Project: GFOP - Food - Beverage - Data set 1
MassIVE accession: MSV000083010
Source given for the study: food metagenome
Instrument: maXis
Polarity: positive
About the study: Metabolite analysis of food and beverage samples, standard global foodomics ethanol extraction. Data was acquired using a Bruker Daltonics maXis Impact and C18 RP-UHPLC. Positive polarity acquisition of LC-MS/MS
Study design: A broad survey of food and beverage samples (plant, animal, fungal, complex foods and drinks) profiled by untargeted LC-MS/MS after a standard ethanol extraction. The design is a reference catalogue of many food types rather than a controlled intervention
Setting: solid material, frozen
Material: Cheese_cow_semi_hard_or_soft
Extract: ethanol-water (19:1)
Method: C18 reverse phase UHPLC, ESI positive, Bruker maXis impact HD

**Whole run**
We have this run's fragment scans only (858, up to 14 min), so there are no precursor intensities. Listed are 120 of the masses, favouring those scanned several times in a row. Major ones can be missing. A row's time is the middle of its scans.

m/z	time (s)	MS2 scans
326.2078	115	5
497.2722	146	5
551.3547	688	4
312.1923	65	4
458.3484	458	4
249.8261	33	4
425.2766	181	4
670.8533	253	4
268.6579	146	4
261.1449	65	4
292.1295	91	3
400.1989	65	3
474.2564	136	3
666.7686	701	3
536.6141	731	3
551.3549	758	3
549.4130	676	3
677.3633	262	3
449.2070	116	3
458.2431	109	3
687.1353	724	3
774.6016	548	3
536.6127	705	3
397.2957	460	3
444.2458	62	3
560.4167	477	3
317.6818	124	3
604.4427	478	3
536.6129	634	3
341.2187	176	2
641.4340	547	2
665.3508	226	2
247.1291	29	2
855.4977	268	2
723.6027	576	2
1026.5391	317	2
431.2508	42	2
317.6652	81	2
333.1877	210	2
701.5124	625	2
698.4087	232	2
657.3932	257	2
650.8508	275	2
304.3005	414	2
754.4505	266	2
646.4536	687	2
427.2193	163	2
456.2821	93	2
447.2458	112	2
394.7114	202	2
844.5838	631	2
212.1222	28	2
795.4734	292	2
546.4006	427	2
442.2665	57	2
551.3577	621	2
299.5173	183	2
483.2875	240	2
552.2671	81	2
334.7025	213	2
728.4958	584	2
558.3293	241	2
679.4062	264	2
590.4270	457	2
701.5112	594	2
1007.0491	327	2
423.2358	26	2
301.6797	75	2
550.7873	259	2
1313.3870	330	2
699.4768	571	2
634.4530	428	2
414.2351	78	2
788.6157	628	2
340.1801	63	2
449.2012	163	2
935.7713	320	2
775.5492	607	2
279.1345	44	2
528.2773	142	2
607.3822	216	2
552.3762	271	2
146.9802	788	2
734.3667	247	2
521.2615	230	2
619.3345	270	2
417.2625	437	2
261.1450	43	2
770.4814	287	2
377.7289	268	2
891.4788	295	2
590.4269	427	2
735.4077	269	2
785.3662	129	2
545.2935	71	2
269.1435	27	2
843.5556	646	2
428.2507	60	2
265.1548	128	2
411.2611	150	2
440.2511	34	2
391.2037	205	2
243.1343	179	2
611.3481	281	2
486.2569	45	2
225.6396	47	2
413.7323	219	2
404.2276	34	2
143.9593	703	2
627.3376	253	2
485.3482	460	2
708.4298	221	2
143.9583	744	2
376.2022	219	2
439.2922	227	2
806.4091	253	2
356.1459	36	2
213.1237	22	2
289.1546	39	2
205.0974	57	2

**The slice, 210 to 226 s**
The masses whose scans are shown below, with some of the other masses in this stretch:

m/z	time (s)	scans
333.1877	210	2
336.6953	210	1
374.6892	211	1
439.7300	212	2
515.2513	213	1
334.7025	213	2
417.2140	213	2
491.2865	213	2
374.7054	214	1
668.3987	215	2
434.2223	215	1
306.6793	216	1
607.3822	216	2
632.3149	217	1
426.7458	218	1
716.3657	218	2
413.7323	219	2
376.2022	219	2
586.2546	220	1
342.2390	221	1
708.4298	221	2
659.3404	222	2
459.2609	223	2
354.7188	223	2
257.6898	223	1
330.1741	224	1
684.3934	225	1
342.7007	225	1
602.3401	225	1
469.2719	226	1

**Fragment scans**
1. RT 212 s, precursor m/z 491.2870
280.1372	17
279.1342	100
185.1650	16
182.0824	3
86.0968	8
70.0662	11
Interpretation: Ion C25H39N4O6+, likely [M+H]+ of C25H38N4O6; structure open.
Peak assignments: 86.0968 C5H12N+; 185.1650 C10H21N2O+; 279.1342 C14H19N2O4+
Candidates for C25H38N4O6 [M+H]+, with the chance of each: CCC(C)C(NC(=O)C(N)C(C)C)C(=O)N1CCCC1C(=O)NC(Cc1ccc(O)cc1)C(=O)O (in silico), p=5%; CC(C)CC(N)C(=O)NC(C(=O)N1CCCC1C(=O)NC(Cc1ccc(O)cc1)C(=O)O)C(C)C (in silico), p=3%; CCC(C)C(N)C(=O)NC(C(=O)N1CCCC1C(=O)NC(Cc1ccc(O)cc1)C(=O)O)C(C)C (in silico), p=3%; CC(C)CC(NC(=O)C(N)C(C)C)C(=O)N1CCCC1C(=O)NC(Cc1ccc(O)cc1)C(=O)O (in silico), p=3%; something else, p=86%

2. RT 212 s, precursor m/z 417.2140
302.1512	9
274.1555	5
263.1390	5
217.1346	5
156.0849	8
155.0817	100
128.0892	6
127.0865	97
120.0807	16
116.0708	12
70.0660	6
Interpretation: Ion C21H29N4O5+, likely [M+H]+ of C21H28N4O5; structure open.
Peak assignments: 70.0660 C4H8N+; 116.0708 C5H10NO2+; 120.0807 C8H10N+; 127.0865 C6H11N2O+; 155.0817 C7H11N2O2+; 263.1390 C14H19N2O3+ (C7H10N2O2 lost); 274.1555 C15H20N3O2+ (C6H9NO3 lost)
Candidates for C21H28N4O5 [M+H]+, with the chance of each: NCC(=O)N1CCCC1C(=O)NC(Cc1ccccc1)C(=O)N1CCCC1C(=O)O (in silico), p=21%; something else, p=79%

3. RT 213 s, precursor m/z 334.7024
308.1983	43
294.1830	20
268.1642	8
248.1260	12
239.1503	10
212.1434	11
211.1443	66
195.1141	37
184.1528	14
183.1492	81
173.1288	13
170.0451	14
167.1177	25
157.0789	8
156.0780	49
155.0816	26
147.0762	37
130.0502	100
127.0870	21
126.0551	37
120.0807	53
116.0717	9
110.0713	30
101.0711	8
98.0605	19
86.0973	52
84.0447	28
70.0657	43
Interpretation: Low-mass fragments fit 130.0502 C5H8NO3+, 127.0870 C6H11N2O+, 126.0551 C6H8NO2+, 120.0807 C8H10N+, 110.0713 C5H8N3+, 101.0711 C4H9N2O+, 98.0605 C5H8NO+, 84.0447 C4H6NO+. Often a marker: 120.0807 (phenylalanine immonium), 110.0713 (histidine immonium), 84.0447 (glutamate or glutamine fragment); isomers are possible. No confident formula. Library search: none.

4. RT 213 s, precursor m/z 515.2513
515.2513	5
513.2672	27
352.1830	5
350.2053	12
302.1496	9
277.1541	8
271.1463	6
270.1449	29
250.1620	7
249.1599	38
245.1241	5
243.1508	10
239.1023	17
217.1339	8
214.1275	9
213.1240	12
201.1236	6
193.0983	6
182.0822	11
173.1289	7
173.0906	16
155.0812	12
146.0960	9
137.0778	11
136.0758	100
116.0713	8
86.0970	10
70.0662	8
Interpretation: Ion C26H35N4O7+, likely [M+H]+ of C26H34N4O7; structure open.
Peak assignments: 86.0970 C5H12N+; 116.0713 C5H10NO2+; 136.0758 C8H10NO+; 146.0960 C10H12N+; 155.0812 C7H11N2O2+; 173.1289 C8H17N2O2+; 201.1236 C9H17N2O3+; 213.1240 C10H17N2O3+; 217.1339 C13H17N2O+; 239.1023 C11H15N2O4+; 245.1241 C9H17N4O4+; 249.1599 C14H21N2O2+; 270.1449 C12H20N3O4+; 277.1541 C15H21N2O3+; 302.1496 C16H20N3O3+; 515.2513 C26H35N4O7+ precursor

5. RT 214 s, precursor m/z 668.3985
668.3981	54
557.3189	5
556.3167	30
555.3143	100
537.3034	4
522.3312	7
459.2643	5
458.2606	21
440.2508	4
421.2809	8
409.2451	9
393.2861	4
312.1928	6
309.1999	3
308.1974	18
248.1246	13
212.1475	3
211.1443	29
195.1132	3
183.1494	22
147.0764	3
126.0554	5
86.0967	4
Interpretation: Tentatively CCC(C)C(N)C(=O)N1CCCC1C(=O)N1CCCC1C(=O)NC(CC(C)C)C(=O)NC(C(=O)NC(CCC(N)=O)C(=O)O)C(C)O or a related isomer (C31H53N7O9, [M+H]+). Likely class: Polypeptides.
Peak assignments: 86.0967 C5H12N+; 126.0554 C6H8NO2+; 183.1494 C10H19N2O+; 211.1443 C11H19N2O2+; 308.1974 C16H26N3O3+; 409.2451 C20H33N4O5+; 458.2606 C20H36N5O7+; 555.3143 C25H43N6O8+ (C6H11NO lost); 668.3981 C31H54N7O9+ precursor
Candidates for C31H53N7O9 [M+H]+, with the chance of each: CCC(C)C(N)C(=O)N1CCCC1C(=O)N1CCCC1C(=O)NC(CC(C)C)C(=O)NC(C(=O)NC(CCC(N)=O)C(=O)O)C(C)O, p=24%; something else, p=76%

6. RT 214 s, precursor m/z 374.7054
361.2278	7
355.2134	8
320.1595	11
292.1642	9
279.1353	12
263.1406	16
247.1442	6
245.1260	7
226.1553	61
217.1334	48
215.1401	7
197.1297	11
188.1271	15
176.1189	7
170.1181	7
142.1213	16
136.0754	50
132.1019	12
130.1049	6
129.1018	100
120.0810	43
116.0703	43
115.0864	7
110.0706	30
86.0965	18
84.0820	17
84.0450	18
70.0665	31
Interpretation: Low-mass fragments fit 170.1181 C9H16NO2+, 136.0754 C8H10NO+, 132.1019 C6H14NO2+, 129.1018 C6H13N2O+, 120.0810 C8H10N+, 116.0703 C5H10NO2+, 115.0864 C5H11N2O+, 86.0965 C5H12N+. Often a marker: 136.0754 (tyrosine immonium), 120.0810 (phenylalanine immonium), 86.0965 (leucine or isoleucine immonium); isomers are possible. No confident formula. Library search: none.

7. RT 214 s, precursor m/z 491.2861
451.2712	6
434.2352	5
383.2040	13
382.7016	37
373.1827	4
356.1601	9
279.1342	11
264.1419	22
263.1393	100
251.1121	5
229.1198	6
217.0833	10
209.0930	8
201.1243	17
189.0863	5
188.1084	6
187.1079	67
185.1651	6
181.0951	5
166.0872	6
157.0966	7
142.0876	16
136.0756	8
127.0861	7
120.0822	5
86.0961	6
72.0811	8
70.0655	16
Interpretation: Ion C25H39N4O6+, likely [M+H]+ of C25H38N4O6; structure open. A better scan would help confirm this.
Peak assignments: 70.0655 C4H8N+; 72.0811 C4H10N+; 86.0961 C5H12N+; 127.0861 C6H11N2O+; 136.0756 C8H10NO+; 157.0966 C7H13N2O2+; 166.0872 C9H12NO2+; 185.1651 C10H21N2O+; 187.1079 C8H15N2O3+; 189.0863 C7H13N2O4+; 201.1243 C9H17N2O3+; 209.0930 C10H13N2O3+; 263.1393 C14H19N2O3+; 279.1342 C14H19N2O4+; 383.2040 C18H29N3O6+•
Candidates for C25H38N4O6 [M+H]+, with the chance of each: CCC(C)C(NC(=O)C(N)C(C)C)C(=O)N1CCCC1C(=O)NC(Cc1ccc(O)cc1)C(=O)O (in silico), p=4%; CC(C)CC(N)C(=O)NC(C(=O)N1CCCC1C(=O)NC(Cc1ccc(O)cc1)C(=O)O)C(C)C (in silico), p=3%; CCC(C)C(N)C(=O)NC(C(=O)N1CCCC1C(=O)NC(Cc1ccc(O)cc1)C(=O)O)C(C)C (in silico), p=3%; something else, p=90%

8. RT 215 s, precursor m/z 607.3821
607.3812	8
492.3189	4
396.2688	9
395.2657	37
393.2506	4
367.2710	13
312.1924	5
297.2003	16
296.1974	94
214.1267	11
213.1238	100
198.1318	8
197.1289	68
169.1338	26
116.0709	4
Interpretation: Tentatively CC(C)C(NC(=O)C1CCCN1)C(=O)NC(C(=O)NC(C(=O)N1CCCC1C(=O)N1CCCC1C(=O)O)C(C)C)C(C)C or a related isomer (C30H50N6O7, [M+H]+). Likely class: Polypeptides.
Peak assignments: 116.0709 C5H10NO2+; 169.1338 C9H17N2O+; 197.1289 C10H17N2O2+; 213.1238 C10H17N2O3+; 296.1974 C15H26N3O3+; 312.1924 C15H26N3O4+; 367.2710 C19H35N4O3+; 395.2657 C20H35N4O4+; 492.3189 C25H42N5O5+ (C5H9NO2 lost); 607.3812 C30H51N6O7+ precursor

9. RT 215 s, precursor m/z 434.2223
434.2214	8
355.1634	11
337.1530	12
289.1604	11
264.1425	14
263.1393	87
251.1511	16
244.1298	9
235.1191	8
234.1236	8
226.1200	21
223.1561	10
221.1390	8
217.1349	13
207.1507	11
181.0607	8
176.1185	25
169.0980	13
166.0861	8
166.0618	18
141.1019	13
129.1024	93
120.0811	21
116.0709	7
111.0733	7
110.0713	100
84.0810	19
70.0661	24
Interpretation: Low-mass fragments fit 141.1019 C7H13N2O+, 129.1024 C6H13N2O+, 120.0811 C8H10N+, 116.0709 C5H10NO2+, 110.0713 C5H8N3+, 84.0810 C5H10N+. Often a marker: 120.0811 (phenylalanine immonium), 110.0713 (histidine immonium), 84.0810 (lysine or pipecolate immonium); isomers are possible. No confident formula. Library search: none.

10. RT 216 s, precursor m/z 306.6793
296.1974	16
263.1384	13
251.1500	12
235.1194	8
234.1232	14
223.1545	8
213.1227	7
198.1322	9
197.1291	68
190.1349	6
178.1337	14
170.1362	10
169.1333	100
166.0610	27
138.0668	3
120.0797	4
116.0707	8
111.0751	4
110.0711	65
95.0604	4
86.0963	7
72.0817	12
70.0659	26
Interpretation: Low-mass fragments fit 86.0963 C5H12N+. No confident formula. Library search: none.

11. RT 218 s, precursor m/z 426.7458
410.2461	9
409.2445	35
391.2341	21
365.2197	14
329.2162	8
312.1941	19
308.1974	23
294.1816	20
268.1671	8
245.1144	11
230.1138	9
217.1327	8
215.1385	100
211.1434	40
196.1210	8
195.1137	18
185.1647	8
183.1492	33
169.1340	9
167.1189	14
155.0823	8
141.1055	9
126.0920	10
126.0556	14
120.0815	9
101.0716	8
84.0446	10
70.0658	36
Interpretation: Low-mass fragments fit 169.1340 C9H17N2O+, 84.0446 C4H6NO+. No confident formula. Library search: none.

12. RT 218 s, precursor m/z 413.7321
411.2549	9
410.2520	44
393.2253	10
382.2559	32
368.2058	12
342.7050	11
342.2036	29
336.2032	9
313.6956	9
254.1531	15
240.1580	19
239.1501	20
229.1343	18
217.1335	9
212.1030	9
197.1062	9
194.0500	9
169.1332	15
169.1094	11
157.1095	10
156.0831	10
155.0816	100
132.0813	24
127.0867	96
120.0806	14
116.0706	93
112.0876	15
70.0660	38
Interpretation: Low-mass fragments fit 169.1332 C9H17N2O+, 155.0816 C7H11N2O2+, 132.0813 C9H10N+, 127.0867 C6H11N2O+, 120.0806 C8H10N+, 116.0706 C5H10NO2+. No confident formula. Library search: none.

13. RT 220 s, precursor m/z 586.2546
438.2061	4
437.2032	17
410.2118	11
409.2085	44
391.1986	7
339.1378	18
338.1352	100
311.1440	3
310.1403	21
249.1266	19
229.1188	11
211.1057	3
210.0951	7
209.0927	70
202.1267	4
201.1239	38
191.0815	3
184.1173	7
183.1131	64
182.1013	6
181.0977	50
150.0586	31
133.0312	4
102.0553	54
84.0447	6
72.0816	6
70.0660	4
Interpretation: Ion formula probably C25H40N5O9S+.
Peak assignments: 72.0816 C4H10N+; 84.0447 C4H6NO+; 102.0553 C4H8NO2+; 150.0586 C5H12NO2S+; 181.0977 C9H13N2O2+; 183.1131 C9H15N2O2+; 201.1239 C9H17N2O3+; 209.0927 C10H13N2O3+; 229.1188 C10H17N2O4+; 310.1403 C14H20N3O5+; 338.1352 C15H20N3O6+; 409.2085 C19H29N4O6+ (C6H11NO3S lost); 437.2032 C20H29N4O7+ (C5H11NO2S lost)
Candidates for C25H39N5O9S [M+H]+, with the chance of each: CSCCC(NC(=O)C(NC(=O)C(CCC(=O)O)NC(=O)C1CCCN1C(=O)C1CCC(=O)N1)C(C)C)C(=O)O (in silico), p=10%; something else, p=90%

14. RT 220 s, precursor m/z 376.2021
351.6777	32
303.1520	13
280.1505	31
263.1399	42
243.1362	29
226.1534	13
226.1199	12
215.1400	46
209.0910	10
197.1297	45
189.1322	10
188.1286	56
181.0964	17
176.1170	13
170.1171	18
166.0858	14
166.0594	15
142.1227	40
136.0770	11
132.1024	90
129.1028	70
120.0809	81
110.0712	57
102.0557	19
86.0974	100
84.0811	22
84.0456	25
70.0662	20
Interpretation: Low-mass fragments fit 170.1171 C9H16NO2+, 142.1227 C8H16NO+, 132.1024 C6H14NO2+, 120.0809 C8H10N+, 110.0712 C5H8N3+, 84.0811 C5H10N+. Often a marker: 120.0809 (phenylalanine immonium), 110.0712 (histidine immonium), 84.0811 (lysine or pipecolate immonium); isomers are possible. No confident formula. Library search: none.

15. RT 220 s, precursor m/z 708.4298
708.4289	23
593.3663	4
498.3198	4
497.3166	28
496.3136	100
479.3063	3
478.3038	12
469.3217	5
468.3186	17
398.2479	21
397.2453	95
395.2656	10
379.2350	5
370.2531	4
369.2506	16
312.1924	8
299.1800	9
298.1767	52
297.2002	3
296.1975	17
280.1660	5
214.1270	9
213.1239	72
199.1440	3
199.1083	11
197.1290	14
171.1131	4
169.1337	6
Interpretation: Likely CC(C)C(NC(=O)C(NC(=O)C1CCCN1C(=O)C(N)C(C)O)C(C)C)C(=O)NC(C(=O)N1CCCC1C(=O)N1CCCC1C(=O)O)C(C)C or a close isomer (C34H57N7O9, [M+H]+).
Peak assignments: 169.1337 C9H17N2O+; 171.1131 C8H15N2O2+; 197.1290 C10H17N2O2+; 199.1083 C9H15N2O3+; 213.1239 C10H17N2O3+; 280.1660 C14H22N3O3+; 296.1975 C15H26N3O3+; 395.2656 C20H35N4O4+; 397.2453 C19H33N4O5+; 468.3186 C23H42N5O5+; 496.3136 C24H42N5O6+; 708.4289 C34H58N7O9+ precursor

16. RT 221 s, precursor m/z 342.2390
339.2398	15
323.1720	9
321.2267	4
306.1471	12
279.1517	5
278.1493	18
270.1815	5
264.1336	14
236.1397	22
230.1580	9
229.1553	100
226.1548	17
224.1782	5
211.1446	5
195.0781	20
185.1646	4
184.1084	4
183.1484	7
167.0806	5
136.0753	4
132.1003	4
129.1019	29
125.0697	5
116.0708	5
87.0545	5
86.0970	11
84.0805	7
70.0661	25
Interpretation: Likely diprotin A, CCC(C)C(N)C(=O)N1CCCC1C(=O)NC(C(=O)O)C(C)CC or a close isomer (C17H31N3O4, [M+H]+).
Peak assignments: 84.0805 C5H10N+; 86.0970 C5H12N+; 87.0545 C3H7N2O+; 116.0708 C5H10NO2+; 129.1019 C6H13N2O+; 167.0806 C8H11N2O2+ (C9H21NO2 lost); 183.1484 C10H19N2O+ (C7H13NO3 lost); 211.1446 C11H19N2O2+ (C6H13NO2 lost); 226.1548 C11H20N3O2+ (C6H12O2 lost); 229.1553 C11H21N2O3+ (C6H11NO lost); 236.1397 C14H20O3+•; 270.1815 C13H24N3O3+ (C4H8O lost)

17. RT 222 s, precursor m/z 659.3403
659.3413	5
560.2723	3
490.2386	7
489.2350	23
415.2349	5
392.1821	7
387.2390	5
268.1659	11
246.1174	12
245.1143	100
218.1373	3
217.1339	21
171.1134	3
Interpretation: Likely CC(NC(=O)C(N)C(C)C)C(=O)N1CCCC1C(=O)NC(Cc1ccccc1)C(=O)N1CCCC1C(=O)NC(CCC(=O)O)C(=O)O or a close isomer (C32H46N6O9, [M+H]+). Likely class: Carboxylic acids and derivatives.
Peak assignments: 217.1339 C13H17N2O+; 245.1143 C11H13N6O+; 268.1659 C13H22N3O3+; 387.2390 C21H31N4O3+; 392.1821 C19H26N3O6+; 415.2349 C22H31N4O4+; 489.2350 C24H33N4O7+ (C8H14N2O2 lost); 659.3413 C32H47N6O9+ precursor

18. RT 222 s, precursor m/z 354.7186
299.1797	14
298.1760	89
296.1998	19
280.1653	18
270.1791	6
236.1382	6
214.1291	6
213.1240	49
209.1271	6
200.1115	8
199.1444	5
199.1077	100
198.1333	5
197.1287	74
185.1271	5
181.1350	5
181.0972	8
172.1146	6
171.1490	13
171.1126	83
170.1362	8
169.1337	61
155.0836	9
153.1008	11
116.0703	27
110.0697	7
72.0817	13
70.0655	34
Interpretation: Low-mass fragments fit 116.0703 C5H10NO2+, 70.0655 C4H8N+. Often a marker: 70.0655 (proline immonium); isomers are possible. No confident formula. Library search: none.

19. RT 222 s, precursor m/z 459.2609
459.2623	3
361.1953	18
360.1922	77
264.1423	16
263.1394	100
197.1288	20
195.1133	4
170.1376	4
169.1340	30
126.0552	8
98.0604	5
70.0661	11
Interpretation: Ion C24H35N4O5+, likely [M+H]+ of C24H34N4O5; structure open.
Peak assignments: 98.0604 C5H8NO+; 126.0552 C6H8NO2+; 169.1340 C9H17N2O+; 197.1288 C10H17N2O2+; 263.1394 C14H19N2O3+ (C10H16N2O2 lost); 360.1922 C19H26N3O4+ (C5H9NO lost); 459.2623 C24H35N4O5+ precursor
Candidates for C24H34N4O5 [M+H]+, with the chance of each: CC(C)C(N)C(=O)N1CCCC1C(=O)N1CCCC1C(=O)NC(Cc1ccccc1)C(=O)O (in silico), p=22%; something else, p=78%

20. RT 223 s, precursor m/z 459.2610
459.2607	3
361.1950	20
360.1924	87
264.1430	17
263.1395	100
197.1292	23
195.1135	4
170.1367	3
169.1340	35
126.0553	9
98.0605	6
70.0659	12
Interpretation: Ion C24H35N4O5+, likely [M+H]+ of C24H34N4O5; structure open.
Peak assignments: 70.0659 C4H8N+; 98.0605 C5H8NO+; 126.0553 C6H8NO2+; 169.1340 C9H17N2O+; 195.1135 C10H15N2O2+; 197.1292 C10H17N2O2+; 263.1395 C14H19N2O3+ (C10H16N2O2 lost); 360.1924 C19H26N3O4+ (C5H9NO lost); 459.2607 C24H35N4O5+ precursor
Candidates for C24H34N4O5 [M+H]+, with the chance of each: CC(C)C(N)C(=O)N1CCCC1C(=O)N1CCCC1C(=O)NC(Cc1ccccc1)C(=O)O (in silico), p=22%; something else, p=78%

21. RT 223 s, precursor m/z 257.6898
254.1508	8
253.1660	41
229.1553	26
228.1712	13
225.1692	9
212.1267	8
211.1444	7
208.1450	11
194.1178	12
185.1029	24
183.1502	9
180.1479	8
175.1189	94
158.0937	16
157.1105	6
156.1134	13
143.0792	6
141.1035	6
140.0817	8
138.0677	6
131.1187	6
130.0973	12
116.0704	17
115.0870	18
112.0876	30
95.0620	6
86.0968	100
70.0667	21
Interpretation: No confident formula. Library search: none.

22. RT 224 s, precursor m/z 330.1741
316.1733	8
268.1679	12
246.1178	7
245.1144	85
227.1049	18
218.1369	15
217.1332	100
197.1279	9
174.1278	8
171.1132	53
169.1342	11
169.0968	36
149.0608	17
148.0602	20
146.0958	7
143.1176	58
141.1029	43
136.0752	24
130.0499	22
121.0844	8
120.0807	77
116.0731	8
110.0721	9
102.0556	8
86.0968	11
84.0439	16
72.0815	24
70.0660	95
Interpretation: Low-mass fragments fit 174.1278 C12H16N+, 171.1132 C8H15N2O2+, 148.0602 C5H10NO4+, 143.1176 C7H15N2O+, 136.0752 C8H10NO+, 130.0499 C5H8NO3+, 120.0807 C8H10N+, 86.0968 C5H12N+, 84.0439 C4H6NO+. Often a marker: 136.0752 (tyrosine immonium), 120.0807 (phenylalanine immonium), 84.0439 (glutamate or glutamine fragment); isomers are possible. No confident formula. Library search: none.

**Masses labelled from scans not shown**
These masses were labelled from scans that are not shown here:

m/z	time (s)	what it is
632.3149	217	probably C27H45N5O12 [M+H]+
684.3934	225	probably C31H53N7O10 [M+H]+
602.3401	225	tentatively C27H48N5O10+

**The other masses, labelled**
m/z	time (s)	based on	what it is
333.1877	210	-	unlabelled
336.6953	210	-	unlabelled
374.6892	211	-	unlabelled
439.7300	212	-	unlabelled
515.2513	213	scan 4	probably C26H34N4O7 [M+H]+
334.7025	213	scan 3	unlabelled
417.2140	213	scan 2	probably C21H28N4O5 [M+H]+
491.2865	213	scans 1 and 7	probably C25H38N4O6 [M+H]+
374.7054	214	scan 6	unlabelled
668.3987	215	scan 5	tentatively CCC(C)C(N)C(=O)N1CCCC1C(=O)N1CCCC1C(=O)NC(CC(C)C)C(=O)NC(C(=O)NC(CCC(N)=O)C(=O)O)C(C)O or an isomer, C31H53N7O9 [M+H]+
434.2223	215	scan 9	unlabelled
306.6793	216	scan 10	unlabelled
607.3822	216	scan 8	tentatively CC(C)C(NC(=O)C1CCCN1)C(=O)NC(C(=O)NC(C(=O)N1CCCC1C(=O)N1CCCC1C(=O)O)C(C)C)C(C)C or an isomer, C30H50N6O7 [M+H]+
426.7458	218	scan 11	unlabelled
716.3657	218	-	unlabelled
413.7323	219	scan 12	unlabelled
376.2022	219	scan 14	unlabelled
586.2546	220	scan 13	tentatively C25H40N5O9S+
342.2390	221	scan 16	likely diprotin A or an isomer, C17H31N3O4 [M+H]+
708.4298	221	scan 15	likely CC(C)C(NC(=O)C(NC(=O)C1CCCN1C(=O)C(N)C(C)O)C(C)C)C(=O)NC(C(=O)N1CCCC1C(=O)N1CCCC1C(=O)O)C(C)C or an isomer, C34H57N7O9 [M+H]+
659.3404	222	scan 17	likely CC(NC(=O)C(N)C(C)C)C(=O)N1CCCC1C(=O)NC(Cc1ccccc1)C(=O)N1CCCC1C(=O)NC(CCC(=O)O)C(=O)O or an isomer, C32H46N6O9 [M+H]+
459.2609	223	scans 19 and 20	probably C24H34N4O5 [M+H]+
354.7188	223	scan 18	unlabelled
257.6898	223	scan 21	unlabelled
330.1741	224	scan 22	unlabelled
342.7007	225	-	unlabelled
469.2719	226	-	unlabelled